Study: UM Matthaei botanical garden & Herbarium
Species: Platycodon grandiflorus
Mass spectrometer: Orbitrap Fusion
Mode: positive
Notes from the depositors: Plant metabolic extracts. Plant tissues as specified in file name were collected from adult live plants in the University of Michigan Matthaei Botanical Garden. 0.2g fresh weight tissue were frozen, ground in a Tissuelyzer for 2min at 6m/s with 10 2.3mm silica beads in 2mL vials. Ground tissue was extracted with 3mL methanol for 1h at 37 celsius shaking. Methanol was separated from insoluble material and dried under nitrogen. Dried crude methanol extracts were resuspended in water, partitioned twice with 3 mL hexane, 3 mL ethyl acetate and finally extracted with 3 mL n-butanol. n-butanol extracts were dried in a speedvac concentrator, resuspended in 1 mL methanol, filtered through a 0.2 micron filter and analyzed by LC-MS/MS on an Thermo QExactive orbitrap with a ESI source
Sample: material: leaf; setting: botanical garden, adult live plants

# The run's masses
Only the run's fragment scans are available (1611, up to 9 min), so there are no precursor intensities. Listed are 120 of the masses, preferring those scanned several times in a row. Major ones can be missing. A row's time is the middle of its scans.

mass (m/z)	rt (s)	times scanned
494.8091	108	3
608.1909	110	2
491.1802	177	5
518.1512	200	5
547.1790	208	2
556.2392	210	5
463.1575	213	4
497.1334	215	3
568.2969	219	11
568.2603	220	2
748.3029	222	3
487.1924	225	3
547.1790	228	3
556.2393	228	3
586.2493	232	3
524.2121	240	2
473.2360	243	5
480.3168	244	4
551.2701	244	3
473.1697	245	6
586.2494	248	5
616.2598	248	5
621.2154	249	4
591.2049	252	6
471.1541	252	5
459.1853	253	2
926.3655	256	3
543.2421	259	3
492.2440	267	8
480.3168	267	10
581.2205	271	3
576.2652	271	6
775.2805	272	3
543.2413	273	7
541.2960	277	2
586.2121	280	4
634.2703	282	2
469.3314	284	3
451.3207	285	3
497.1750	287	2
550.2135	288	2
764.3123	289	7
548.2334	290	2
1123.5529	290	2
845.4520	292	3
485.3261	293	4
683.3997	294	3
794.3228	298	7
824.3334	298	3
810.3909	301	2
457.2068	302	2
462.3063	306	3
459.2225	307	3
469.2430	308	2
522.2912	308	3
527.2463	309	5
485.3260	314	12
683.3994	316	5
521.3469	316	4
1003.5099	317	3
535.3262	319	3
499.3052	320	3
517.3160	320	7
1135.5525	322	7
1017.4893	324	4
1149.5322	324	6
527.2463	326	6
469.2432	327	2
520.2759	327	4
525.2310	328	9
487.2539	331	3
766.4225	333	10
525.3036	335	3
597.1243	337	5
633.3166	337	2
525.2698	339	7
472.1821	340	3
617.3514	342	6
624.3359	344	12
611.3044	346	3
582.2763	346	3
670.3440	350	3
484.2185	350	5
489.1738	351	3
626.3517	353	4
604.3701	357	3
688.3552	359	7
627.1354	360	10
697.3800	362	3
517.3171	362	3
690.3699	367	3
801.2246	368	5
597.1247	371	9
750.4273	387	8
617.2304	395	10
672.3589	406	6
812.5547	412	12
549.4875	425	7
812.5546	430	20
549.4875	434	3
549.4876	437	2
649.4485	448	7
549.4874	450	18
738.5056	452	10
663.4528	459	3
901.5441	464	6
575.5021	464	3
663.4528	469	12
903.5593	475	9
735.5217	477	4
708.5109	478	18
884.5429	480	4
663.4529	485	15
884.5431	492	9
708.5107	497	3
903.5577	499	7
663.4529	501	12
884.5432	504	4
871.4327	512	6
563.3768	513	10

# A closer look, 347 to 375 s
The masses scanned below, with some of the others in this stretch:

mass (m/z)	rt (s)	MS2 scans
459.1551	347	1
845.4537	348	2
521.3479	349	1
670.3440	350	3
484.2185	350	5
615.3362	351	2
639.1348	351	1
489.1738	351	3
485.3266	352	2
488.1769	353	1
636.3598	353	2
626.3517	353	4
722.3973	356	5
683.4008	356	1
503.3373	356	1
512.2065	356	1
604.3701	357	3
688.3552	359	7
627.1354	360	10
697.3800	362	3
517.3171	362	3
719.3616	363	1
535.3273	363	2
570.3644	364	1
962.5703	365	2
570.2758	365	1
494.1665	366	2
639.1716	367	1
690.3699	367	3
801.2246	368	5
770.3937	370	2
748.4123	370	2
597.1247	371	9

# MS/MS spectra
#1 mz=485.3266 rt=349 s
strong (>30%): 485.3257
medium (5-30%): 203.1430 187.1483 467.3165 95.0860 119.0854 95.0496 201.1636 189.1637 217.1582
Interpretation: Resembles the [M+H]+ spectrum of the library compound (C=C(C)C1CCC2(C(=O)O)CCC3(C)C(CCC4C5(C)CCC(=O)C(C)(C)C5C(O)CC43C)C12, m/z 471.3469); the precursor differs by +O -H2. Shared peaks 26, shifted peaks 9. Ion C30H45O5+, neutral C30H44O5. Treat the relationship as a lead only.
Fragment ions:
485.3257 = C30H45O5+ (precursor)
467.3165 = C30H43O4+ (H2O lost)
217.1582 = C15H21O+
203.1430 = C14H19O+
201.1636 = C15H21+
189.1637 = C14H21+
187.1483 = C14H19+
119.0854 = C9H11+
95.0860 = C7H11+
95.0496 = C6H7O+

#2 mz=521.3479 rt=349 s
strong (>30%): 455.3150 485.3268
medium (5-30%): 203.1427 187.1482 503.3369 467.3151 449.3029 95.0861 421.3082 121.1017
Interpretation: C30H48O7, [M+H]+: Platicodigenin or an isomer (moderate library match). CC1(C)CCC2(C(=O)O)C(O)CC3(C)C(=CCC4C5(C)CC(O)C(O)C(CO)(CO)C5CCC43C)C2C1.
Fragment ions:
503.3369 = C30H47O6+ (H2O lost)
485.3268 = C30H45O5+ (2 H2O lost)
467.3151 = C30H43O4+ (3 H2O lost)
455.3150 = C29H43O4+
449.3029 = C30H41O3+
421.3082 = C29H41O2+
203.1427 = C14H19O+
187.1482 = C14H19+

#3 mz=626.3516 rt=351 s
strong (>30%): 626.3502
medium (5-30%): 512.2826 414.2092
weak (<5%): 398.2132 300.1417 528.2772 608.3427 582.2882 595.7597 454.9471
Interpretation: Ion formula probably C30H53NNaO11+.
Fragment ions:
626.3502 = C30H53NNaO11+ (precursor)
608.3427 = C30H51NNaO10+ (H2O lost)
582.2882 = C27H45NNaO11+ (C3H8 lost)
528.2772 = C24H43NNaO10+ (C6H10O lost)
414.2092 = C18H33NNaO8+
398.2132 = C18H33NNaO7+
300.1417 = C12H23NNaO6+

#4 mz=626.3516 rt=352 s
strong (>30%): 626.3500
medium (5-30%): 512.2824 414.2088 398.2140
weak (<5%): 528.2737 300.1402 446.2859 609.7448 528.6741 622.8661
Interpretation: Ion formula probably C30H53NNaO11+.
Fragment ions:
626.3500 = C30H53NNaO11+ (precursor)
512.2824 = C24H43NNaO9+
446.2859 = C24H41NNaO5+
414.2088 = C18H33NNaO8+
398.2140 = C18H33NNaO7+
300.1402 = C12H23NNaO6+

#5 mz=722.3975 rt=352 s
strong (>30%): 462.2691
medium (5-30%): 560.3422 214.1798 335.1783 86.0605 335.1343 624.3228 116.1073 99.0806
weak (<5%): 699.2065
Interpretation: Ion formula probably C34H60NO15+.
Fragment ions:
624.3228 = C28H50NO14+ (C6H10O lost)
560.3422 = C28H50NO10+
462.2691 = C22H40NO9+
335.1783 = C26H23+
335.1343 = C14H23O9+
214.1798 = C12H24NO2+
116.1073 = C6H14NO+
99.0806 = C6H11O+
86.0605 = C4H8NO+

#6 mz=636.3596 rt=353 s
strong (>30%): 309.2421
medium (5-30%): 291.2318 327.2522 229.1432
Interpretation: Tentative formulas, best first: C30H54NO13+, score 0.66. Assuming C30H54NO13+: fragment formulas: 327.2522 C19H35O4+, 309.2421 C19H33O3+, 291.2318 C19H31O2+, 229.1432 C12H21O4+. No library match.

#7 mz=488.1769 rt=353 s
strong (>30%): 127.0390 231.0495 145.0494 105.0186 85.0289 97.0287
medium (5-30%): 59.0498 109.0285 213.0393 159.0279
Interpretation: Ion C21H30NO12+, likely [M+NH4]+ of C21H26O12; structure open.
Fragment ions:
231.0495 = C9H11O7+
213.0393 = C9H9O6+
159.0279 = C6H7O5+
145.0494 = C6H9O4+
127.0390 = C6H7O3+
109.0285 = C6H5O2+
105.0186 = C3H5O4+
97.0287 = C5H5O2+
85.0289 = C4H5O2+
59.0498 = C3H7O+

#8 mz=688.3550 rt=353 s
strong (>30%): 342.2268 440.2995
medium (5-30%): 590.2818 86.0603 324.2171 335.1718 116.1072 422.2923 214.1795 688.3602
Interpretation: Fragments with one fitting formula: 116.1072 C6H14NO+, 86.0603 C4H8NO+. Tentative formulas, best first: C33H54NO14+, score 0.40. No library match.

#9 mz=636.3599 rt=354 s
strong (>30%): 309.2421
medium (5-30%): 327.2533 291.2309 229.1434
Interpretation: Tentative formulas, best first: C30H54NO13+, score 0.67. Assuming C30H54NO13+: assigned ions: 327.2533 C19H35O4+, 309.2421 C19H33O3+, 291.2309 C19H31O2+, 229.1434 C12H21O4+. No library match.

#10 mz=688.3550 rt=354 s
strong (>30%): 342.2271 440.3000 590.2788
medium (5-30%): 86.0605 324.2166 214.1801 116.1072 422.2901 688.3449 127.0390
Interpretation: Tentative formulas, best first: C33H54NO14+, score 0.57. Assuming C33H54NO14+: fragment formulas: 590.2788 C27H44NO13+, 440.3000 C24H42NO6+, 422.2901 C24H40NO5+, 342.2271 C18H32NO5+, 324.2166 C18H30NO4+, 214.1801 C12H24NO2+, 127.0390 C6H7O3+. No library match.

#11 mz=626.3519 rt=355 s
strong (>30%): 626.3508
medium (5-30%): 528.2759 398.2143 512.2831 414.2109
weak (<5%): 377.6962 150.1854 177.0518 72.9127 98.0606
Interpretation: Ion formula probably C30H53NNaO11+.
Fragment ions:
626.3508 = C30H53NNaO11+ (precursor)
528.2759 = C24H43NNaO10+ (C6H10O lost)
398.2143 = C18H33NNaO7+
177.0518 = C8H10NaO3+
98.0606 = C5H8NO+

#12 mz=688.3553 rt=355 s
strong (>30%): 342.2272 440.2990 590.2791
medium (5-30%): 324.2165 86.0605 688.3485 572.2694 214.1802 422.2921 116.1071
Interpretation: Fragments with one fitting formula: 116.1071 C6H14NO+, 86.0605 C4H8NO+. Tentative formulas, best first: C33H54NO14+, score 0.42. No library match.

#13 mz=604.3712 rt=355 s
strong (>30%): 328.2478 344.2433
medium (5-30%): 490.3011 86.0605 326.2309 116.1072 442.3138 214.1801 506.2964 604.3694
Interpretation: Fragments with one fitting formula: 116.1072 C6H14NO+, 86.0605 C4H8NO+. Tentative formulas, best first: C30H54NO11+, score 0.29. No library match.

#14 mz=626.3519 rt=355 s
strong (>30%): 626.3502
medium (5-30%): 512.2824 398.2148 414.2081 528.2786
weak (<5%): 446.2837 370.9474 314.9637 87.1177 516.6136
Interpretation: Ion formula probably C30H53NNaO11+.
Fragment ions:
626.3502 = C30H53NNaO11+ (precursor)
512.2824 = C24H43NNaO9+
414.2081 = C18H33NNaO8+
398.2148 = C18H33NNaO7+
87.1177 = C6H15+

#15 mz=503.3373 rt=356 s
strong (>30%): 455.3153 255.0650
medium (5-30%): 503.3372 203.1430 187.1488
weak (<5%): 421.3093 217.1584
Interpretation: Composition C30H47O6+; not identified further.
Fragment ions:
503.3372 = C30H47O6+ (precursor)
455.3153 = C29H43O4+ (CH4O2 lost)
255.0650 = C15H11O4+
203.1430 = C14H19O+
187.1488 = C14H19+

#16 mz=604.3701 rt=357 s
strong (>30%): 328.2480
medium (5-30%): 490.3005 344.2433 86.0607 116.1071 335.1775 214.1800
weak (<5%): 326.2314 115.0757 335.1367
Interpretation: Ion formula probably C30H54NO11+. This ion alone may not settle the call.
Fragment ions:
490.3005 = C24H44NO9+
344.2433 = C18H34NO5+
328.2480 = C18H34NO4+
326.2314 = C18H32NO4+
214.1800 = C12H24NO2+
116.1071 = C6H14NO+
115.0757 = C6H11O2+
86.0607 = C4H8NO+

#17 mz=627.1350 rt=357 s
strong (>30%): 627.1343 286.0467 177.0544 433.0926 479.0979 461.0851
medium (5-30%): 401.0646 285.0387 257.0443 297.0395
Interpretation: Ion C30H27O15+, likely [M+H]+ of C30H26O15; structure open.
Fragment ions:
627.1343 = C30H27O15+ (precursor)
479.0979 = C25H19O10+
461.0851 = C25H17O9+
433.0926 = C24H17O8+
401.0646 = C23H13O7+
297.0395 = C16H9O6+
286.0467 = C15H10O6+•
285.0387 = C15H9O6+
257.0443 = C14H9O5+
177.0544 = C10H9O3+

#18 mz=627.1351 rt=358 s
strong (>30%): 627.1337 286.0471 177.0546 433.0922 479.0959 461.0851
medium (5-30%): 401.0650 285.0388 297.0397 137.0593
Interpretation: Ion C30H27O15+, likely [M+H]+ of C30H26O15; structure open.
Fragment ions:
627.1337 = C30H27O15+ (precursor)
479.0959 = C25H19O10+
461.0851 = C25H17O9+
433.0922 = C24H17O8+
401.0650 = C23H13O7+
297.0397 = C16H9O6+
286.0471 = C15H10O6+•
285.0388 = C15H9O6+
177.0546 = C10H9O3+
137.0593 = C8H9O2+

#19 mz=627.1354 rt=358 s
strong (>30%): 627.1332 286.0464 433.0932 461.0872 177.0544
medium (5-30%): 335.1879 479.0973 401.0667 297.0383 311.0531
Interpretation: Ion C30H27O15+, likely [M+H]+ of C30H26O15; structure open.
Fragment ions:
627.1332 = C30H27O15+ (precursor)
479.0973 = C25H19O10+
461.0872 = C25H17O9+
433.0932 = C24H17O8+
401.0667 = C23H13O7+
297.0383 = C16H9O6+
286.0464 = C15H10O6+•
177.0544 = C10H9O3+

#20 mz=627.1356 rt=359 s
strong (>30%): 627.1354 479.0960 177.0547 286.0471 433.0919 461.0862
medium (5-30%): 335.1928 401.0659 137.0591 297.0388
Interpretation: Ion C30H27O15+, likely [M+H]+ of C30H26O15; structure open.
Fragment ions:
627.1354 = C30H27O15+ (precursor)
479.0960 = C25H19O10+
461.0862 = C25H17O9+
433.0919 = C24H17O8+
401.0659 = C23H13O7+
297.0388 = C16H9O6+
286.0471 = C15H10O6+•
177.0547 = C10H9O3+
137.0591 = C8H9O2+

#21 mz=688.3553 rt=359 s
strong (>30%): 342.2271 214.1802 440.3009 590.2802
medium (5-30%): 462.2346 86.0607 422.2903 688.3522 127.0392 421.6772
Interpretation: Ion formula probably C33H54NO14+. This ion alone may not settle the call.
Fragment ions:
688.3522 = C33H54NO14+ (precursor)
590.2802 = C27H44NO13+ (C6H10O lost)
462.2346 = C21H36NO10+
440.3009 = C24H42NO6+
422.2903 = C24H40NO5+
342.2271 = C18H32NO5+
214.1802 = C12H24NO2+
127.0392 = C6H7O3+
86.0607 = C4H8NO+

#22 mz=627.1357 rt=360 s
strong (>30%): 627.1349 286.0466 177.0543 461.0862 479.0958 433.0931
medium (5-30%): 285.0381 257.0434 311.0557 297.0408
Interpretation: Ion C30H27O15+, likely [M+H]+ of C30H26O15; structure open.
Fragment ions:
627.1349 = C30H27O15+ (precursor)
479.0958 = C25H19O10+
461.0862 = C25H17O9+
433.0931 = C24H17O8+
311.0557 = C17H11O6+
297.0408 = C16H9O6+
286.0466 = C15H10O6+•
285.0381 = C15H9O6+
257.0434 = C14H9O5+
177.0543 = C10H9O3+

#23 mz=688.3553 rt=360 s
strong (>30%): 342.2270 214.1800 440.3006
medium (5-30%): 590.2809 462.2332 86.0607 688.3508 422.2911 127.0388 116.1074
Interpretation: Ion formula probably C33H54NO14+. This ion alone may not settle the call.
Fragment ions:
688.3508 = C33H54NO14+ (precursor)
590.2809 = C27H44NO13+ (C6H10O lost)
462.2332 = C21H36NO10+
440.3006 = C24H42NO6+
422.2911 = C24H40NO5+
342.2270 = C18H32NO5+
214.1800 = C12H24NO2+
127.0388 = C6H7O3+
116.1074 = C6H14NO+
86.0607 = C4H8NO+

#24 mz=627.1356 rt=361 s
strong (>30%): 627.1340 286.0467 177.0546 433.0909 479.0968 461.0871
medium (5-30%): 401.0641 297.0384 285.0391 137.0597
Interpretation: Ion C30H27O15+, likely [M+H]+ of C30H26O15; structure open.
Fragment ions:
627.1340 = C30H27O15+ (precursor)
479.0968 = C25H19O10+
461.0871 = C25H17O9+
433.0909 = C24H17O8+
401.0641 = C23H13O7+
297.0384 = C16H9O6+
286.0467 = C15H10O6+•
285.0391 = C15H9O6+
177.0546 = C10H9O3+
137.0597 = C8H9O2+

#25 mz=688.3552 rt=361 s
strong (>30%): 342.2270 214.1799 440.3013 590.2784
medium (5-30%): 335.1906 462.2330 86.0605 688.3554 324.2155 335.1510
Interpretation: Ion formula probably C33H54NO14+. This ion alone may not settle the call.
Fragment ions:
688.3554 = C33H54NO14+ (precursor)
590.2784 = C27H44NO13+ (C6H10O lost)
462.2330 = C21H36NO10+
440.3013 = C24H42NO6+
342.2270 = C18H32NO5+
324.2155 = C18H30NO4+
214.1799 = C12H24NO2+
86.0605 = C4H8NO+

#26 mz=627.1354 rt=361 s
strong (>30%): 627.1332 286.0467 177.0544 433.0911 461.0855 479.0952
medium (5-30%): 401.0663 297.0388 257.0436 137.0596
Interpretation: Ion C30H27O15+, likely [M+H]+ of C30H26O15; structure open.
Fragment ions:
627.1332 = C30H27O15+ (precursor)
479.0952 = C25H19O10+
461.0855 = C25H17O9+
433.0911 = C24H17O8+
401.0663 = C23H13O7+
297.0388 = C16H9O6+
286.0467 = C15H10O6+•
257.0436 = C14H9O5+
177.0544 = C10H9O3+
137.0596 = C8H9O2+

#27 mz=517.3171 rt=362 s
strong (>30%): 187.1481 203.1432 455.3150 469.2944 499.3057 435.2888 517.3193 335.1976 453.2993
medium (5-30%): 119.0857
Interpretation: Ion C30H45O7+, likely [M+H]+ of C30H44O7; structure open.
Fragment ions:
517.3193 = C30H45O7+ (precursor)
499.3057 = C30H43O6+ (H2O lost)
469.2944 = C29H41O5+ (CH4O2 lost)
455.3150 = C29H43O4+ (CH2O3 lost)
453.2993 = C29H41O4+ (CH2O2 + H2O lost)
435.2888 = C29H39O3+
203.1432 = C14H19O+
187.1481 = C14H19+
119.0857 = C9H11+

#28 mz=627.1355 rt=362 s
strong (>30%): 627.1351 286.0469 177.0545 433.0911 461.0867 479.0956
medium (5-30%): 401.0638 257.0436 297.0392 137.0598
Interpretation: Ion C30H27O15+, likely [M+H]+ of C30H26O15; structure open.
Fragment ions:
627.1351 = C30H27O15+ (precursor)
479.0956 = C25H19O10+
461.0867 = C25H17O9+
433.0911 = C24H17O8+
401.0638 = C23H13O7+
297.0392 = C16H9O6+
286.0469 = C15H10O6+•
257.0436 = C14H9O5+
177.0545 = C10H9O3+
137.0598 = C8H9O2+

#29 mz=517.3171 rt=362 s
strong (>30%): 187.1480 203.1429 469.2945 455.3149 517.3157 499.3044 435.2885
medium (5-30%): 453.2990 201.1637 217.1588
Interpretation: Ion C30H45O7+, likely [M+H]+ of C30H44O7; structure open.
Fragment ions:
517.3157 = C30H45O7+ (precursor)
499.3044 = C30H43O6+ (H2O lost)
469.2945 = C29H41O5+ (CH4O2 lost)
455.3149 = C29H43O4+ (CH2O3 lost)
453.2990 = C29H41O4+ (CH2O2 + H2O lost)
435.2885 = C29H39O3+
217.1588 = C15H21O+
203.1429 = C14H19O+
201.1637 = C15H21+
187.1480 = C14H19+

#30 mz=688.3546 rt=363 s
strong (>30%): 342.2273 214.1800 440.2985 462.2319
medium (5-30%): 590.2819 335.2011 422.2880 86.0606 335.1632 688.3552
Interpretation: Fragments with one fitting formula: 86.0606 C4H8NO+. Tentative formulas, best first: C33H54NO14+, score 0.42. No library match.

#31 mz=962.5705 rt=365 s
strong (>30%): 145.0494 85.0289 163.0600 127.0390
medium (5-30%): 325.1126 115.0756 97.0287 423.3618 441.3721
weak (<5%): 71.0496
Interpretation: Ion C48H84NO18+, likely [M+NH4]+ of C48H80O18; structure open.
Fragment ions:
441.3721 = C30H49O2+
423.3618 = C30H47O+
325.1126 = C12H21O10+
163.0600 = C6H11O5+
145.0494 = C6H9O4+
127.0390 = C6H7O3+
115.0756 = C6H11O2+
97.0287 = C5H5O2+
85.0289 = C4H5O2+
71.0496 = C4H7O+

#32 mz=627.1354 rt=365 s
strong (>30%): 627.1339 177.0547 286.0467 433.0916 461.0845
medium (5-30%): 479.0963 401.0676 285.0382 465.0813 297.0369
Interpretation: Ion C30H27O15+, likely [M+H]+ of C30H26O15; structure open.
Fragment ions:
627.1339 = C30H27O15+ (precursor)
479.0963 = C25H19O10+
465.0813 = C24H17O10+
461.0845 = C25H17O9+
433.0916 = C24H17O8+
401.0676 = C23H13O7+
286.0467 = C15H10O6+•
285.0382 = C15H9O6+
177.0547 = C10H9O3+

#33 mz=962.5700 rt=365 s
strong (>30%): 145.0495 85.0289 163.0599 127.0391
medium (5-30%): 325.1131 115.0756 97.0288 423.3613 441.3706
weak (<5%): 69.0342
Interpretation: Ion C48H84NO18+, likely [M+NH4]+ of C48H80O18; structure open.
Fragment ions:
441.3706 = C30H49O2+
423.3613 = C30H47O+
325.1131 = C12H21O10+
163.0599 = C6H11O5+
145.0495 = C6H9O4+
127.0391 = C6H7O3+
115.0756 = C6H11O2+
97.0288 = C5H5O2+
85.0289 = C4H5O2+
69.0342 = C4H5O+

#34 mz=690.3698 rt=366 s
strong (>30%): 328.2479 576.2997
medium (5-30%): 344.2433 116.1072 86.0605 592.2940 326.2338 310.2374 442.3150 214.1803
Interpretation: Ion formula probably C33H56NO14+. A better scan would help confirm this.
Fragment ions:
592.2940 = C27H46NO13+ (C6H10O lost)
576.2997 = C27H46NO12+
442.3150 = C24H44NO6+
344.2433 = C18H34NO5+
328.2479 = C18H34NO4+
326.2338 = C18H32NO4+
310.2374 = C18H32NO3+
214.1803 = C12H24NO2+

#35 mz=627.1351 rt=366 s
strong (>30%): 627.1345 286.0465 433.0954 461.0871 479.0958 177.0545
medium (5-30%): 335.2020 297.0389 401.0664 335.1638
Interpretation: Ion C30H27O15+, likely [M+H]+ of C30H26O15; structure open.
Fragment ions:
627.1345 = C30H27O15+ (precursor)
479.0958 = C25H19O10+
461.0871 = C25H17O9+
401.0664 = C23H13O7+
335.1638 = C22H23O3+
297.0389 = C16H9O6+
286.0465 = C15H10O6+•
177.0545 = C10H9O3+

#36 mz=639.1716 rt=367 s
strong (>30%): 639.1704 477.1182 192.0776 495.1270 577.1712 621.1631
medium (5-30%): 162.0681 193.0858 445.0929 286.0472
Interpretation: Ion formula probably C32H31O14+.
Fragment ions:
639.1704 = C32H31O14+ (precursor)
621.1631 = C32H29O13+ (H2O lost)
577.1712 = C31H29O11+ (CH2O3 lost)
495.1270 = C26H23O10+
477.1182 = C26H21O9+
445.0929 = C25H17O8+
286.0472 = C15H10O6+•
193.0858 = C11H13O3+
192.0776 = C11H12O3+•
162.0681 = C10H10O2+•

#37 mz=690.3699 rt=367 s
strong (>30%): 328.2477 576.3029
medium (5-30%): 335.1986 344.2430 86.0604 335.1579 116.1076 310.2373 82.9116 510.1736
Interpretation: Ion formula probably C33H56NO14+. A better scan would help confirm this.
Fragment ions:
576.3029 = C27H46NO12+
344.2430 = C18H34NO5+
335.1986 = C23H27O2+
328.2477 = C18H34NO4+
310.2373 = C18H32NO3+

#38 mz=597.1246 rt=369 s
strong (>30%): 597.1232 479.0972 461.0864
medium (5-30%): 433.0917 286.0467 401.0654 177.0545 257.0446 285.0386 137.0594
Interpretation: Tentative formulas, best first: C29H25O14+, score 0.81. The first would be C29H24O14 as [M+H]+. Assuming C29H25O14+: assigned ions: 479.0972 C25H19O10+, 461.0864 C25H17O9+, 433.0917 C24H17O8+, 401.0654 C23H13O7+, 285.0386 C15H9O6+, 257.0446 C14H9O5+, 177.0545 C10H9O3+, 137.0594 C8H9O2+. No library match.

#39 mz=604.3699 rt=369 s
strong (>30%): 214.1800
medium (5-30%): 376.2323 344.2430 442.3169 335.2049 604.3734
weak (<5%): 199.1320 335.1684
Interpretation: Mass differences fit C6H10O5 to 442.3169. Tentative formulas, best first: C30H54NO11+, score 0.70. Assuming C30H54NO11+: fragment formulas: 442.3169 C24H44NO6+, 376.2323 C18H34NO7+, 344.2430 C18H34NO5+, 335.2049 C16H31O7+, 335.1684 C15H27O8+, 214.1800 C12H24NO2+, 199.1320 C11H19O3+. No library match.

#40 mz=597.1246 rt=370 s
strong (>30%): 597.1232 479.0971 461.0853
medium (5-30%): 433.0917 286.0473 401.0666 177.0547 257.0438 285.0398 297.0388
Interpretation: Tentative formulas, best first: C29H25O14+, score 0.84. The first would be C29H24O14 as [M+H]+. Assuming C29H25O14+: fragment formulas: 479.0971 C25H19O10+, 461.0853 C25H17O9+, 433.0917 C24H17O8+, 401.0666 C23H13O7+, 297.0388 C16H9O6+, 285.0398 C15H9O6+, 257.0438 C14H9O5+, 177.0547 C10H9O3+. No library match.

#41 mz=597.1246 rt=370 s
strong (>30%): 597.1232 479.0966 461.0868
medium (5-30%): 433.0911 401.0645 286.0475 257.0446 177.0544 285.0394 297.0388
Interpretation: Tentative formulas, best first: C29H25O14+, score 0.86. The first would be C29H24O14 as [M+H]+. Assuming C29H25O14+: fragment formulas: 479.0966 C25H19O10+, 461.0868 C25H17O9+, 433.0911 C24H17O8+, 401.0645 C23H13O7+, 297.0388 C16H9O6+, 285.0394 C15H9O6+, 257.0446 C14H9O5+, 177.0544 C10H9O3+. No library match.

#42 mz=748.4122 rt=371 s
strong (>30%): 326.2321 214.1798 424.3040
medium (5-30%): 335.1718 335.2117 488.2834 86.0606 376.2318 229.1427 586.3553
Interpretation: Mass differences fit C12H20O10 to 424.3040. Fragments with one fitting formula: 86.0606 C4H8NO+. Formula: undetermined. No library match.

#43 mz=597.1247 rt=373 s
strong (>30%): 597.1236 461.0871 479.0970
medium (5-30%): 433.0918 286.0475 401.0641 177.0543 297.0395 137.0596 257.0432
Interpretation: Best formula C29H24O14 as [M+H]+; not identified further.
Fragment ions:
597.1236 = C29H25O14+ (precursor)
479.0970 = C25H19O10+
461.0871 = C25H17O9+
433.0918 = C24H17O8+
401.0641 = C23H13O7+
297.0395 = C16H9O6+
286.0475 = C15H10O6+•
257.0432 = C14H9O5+
177.0543 = C10H9O3+
137.0596 = C8H9O2+

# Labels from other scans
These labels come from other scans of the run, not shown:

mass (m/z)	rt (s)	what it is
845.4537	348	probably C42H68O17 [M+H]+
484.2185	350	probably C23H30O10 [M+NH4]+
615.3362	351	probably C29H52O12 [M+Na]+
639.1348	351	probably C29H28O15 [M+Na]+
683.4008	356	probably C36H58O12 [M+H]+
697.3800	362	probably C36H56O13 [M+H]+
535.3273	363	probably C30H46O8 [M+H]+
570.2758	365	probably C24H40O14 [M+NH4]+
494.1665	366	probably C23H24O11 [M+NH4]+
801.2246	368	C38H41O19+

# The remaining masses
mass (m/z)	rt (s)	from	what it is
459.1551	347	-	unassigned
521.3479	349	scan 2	tentatively Platicodigenin or an isomer, C30H48O7 [M+H]+
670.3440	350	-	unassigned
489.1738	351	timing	probably [M+Na]+ of the molecule that gives 484.2185 (C23H30O10)
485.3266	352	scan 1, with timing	probably [M+H-2H2O]+ of the molecule that gives 521.3479 (tentatively Platicodigenin or an isomer)
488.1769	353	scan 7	probably C21H26O12 [M+NH4]+
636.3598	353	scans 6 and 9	unassigned
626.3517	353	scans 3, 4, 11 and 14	tentatively C30H53NNaO11+
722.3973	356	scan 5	tentatively C34H60NO15+
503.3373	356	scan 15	C30H47O6+
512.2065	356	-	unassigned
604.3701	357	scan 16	tentatively C30H54NO11+
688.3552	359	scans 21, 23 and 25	tentatively C33H54NO14+
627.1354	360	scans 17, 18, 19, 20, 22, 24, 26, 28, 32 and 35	probably C30H26O15 [M+H]+
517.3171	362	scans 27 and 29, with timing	probably [M+H-H2O]+ of the molecule that gives 535.3273 (C30H46O8)
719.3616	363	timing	probably [M+Na]+ of the molecule that gives 697.3800 (C36H56O13)
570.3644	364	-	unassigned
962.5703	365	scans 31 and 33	probably C48H80O18 [M+NH4]+
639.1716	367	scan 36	tentatively C32H31O14+
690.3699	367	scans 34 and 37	tentatively C33H56NO14+
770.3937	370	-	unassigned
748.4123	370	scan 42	unassigned
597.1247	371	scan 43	probably C29H24O14 [M+H]+

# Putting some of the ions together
- At 349 s, 2 masses probably come from one molecule, tentatively Platicodigenin or an isomer (C30H48O7): 521.3479 [M+H]+ and 485.3266 [M+H-2H2O]+.
- At 350 s, 2 masses probably come from one molecule, C23H30O10: 484.2185 [M+NH4]+ and 489.1738 [M+Na]+.
- At 362 s, 2 masses probably come from one molecule, C36H56O13: 697.3800 [M+H]+ and 719.3616 [M+Na]+.
- At 363 s, 2 masses probably come from one molecule, C30H46O8: 535.3273 [M+H]+ and 517.3171 [M+H-H2O]+.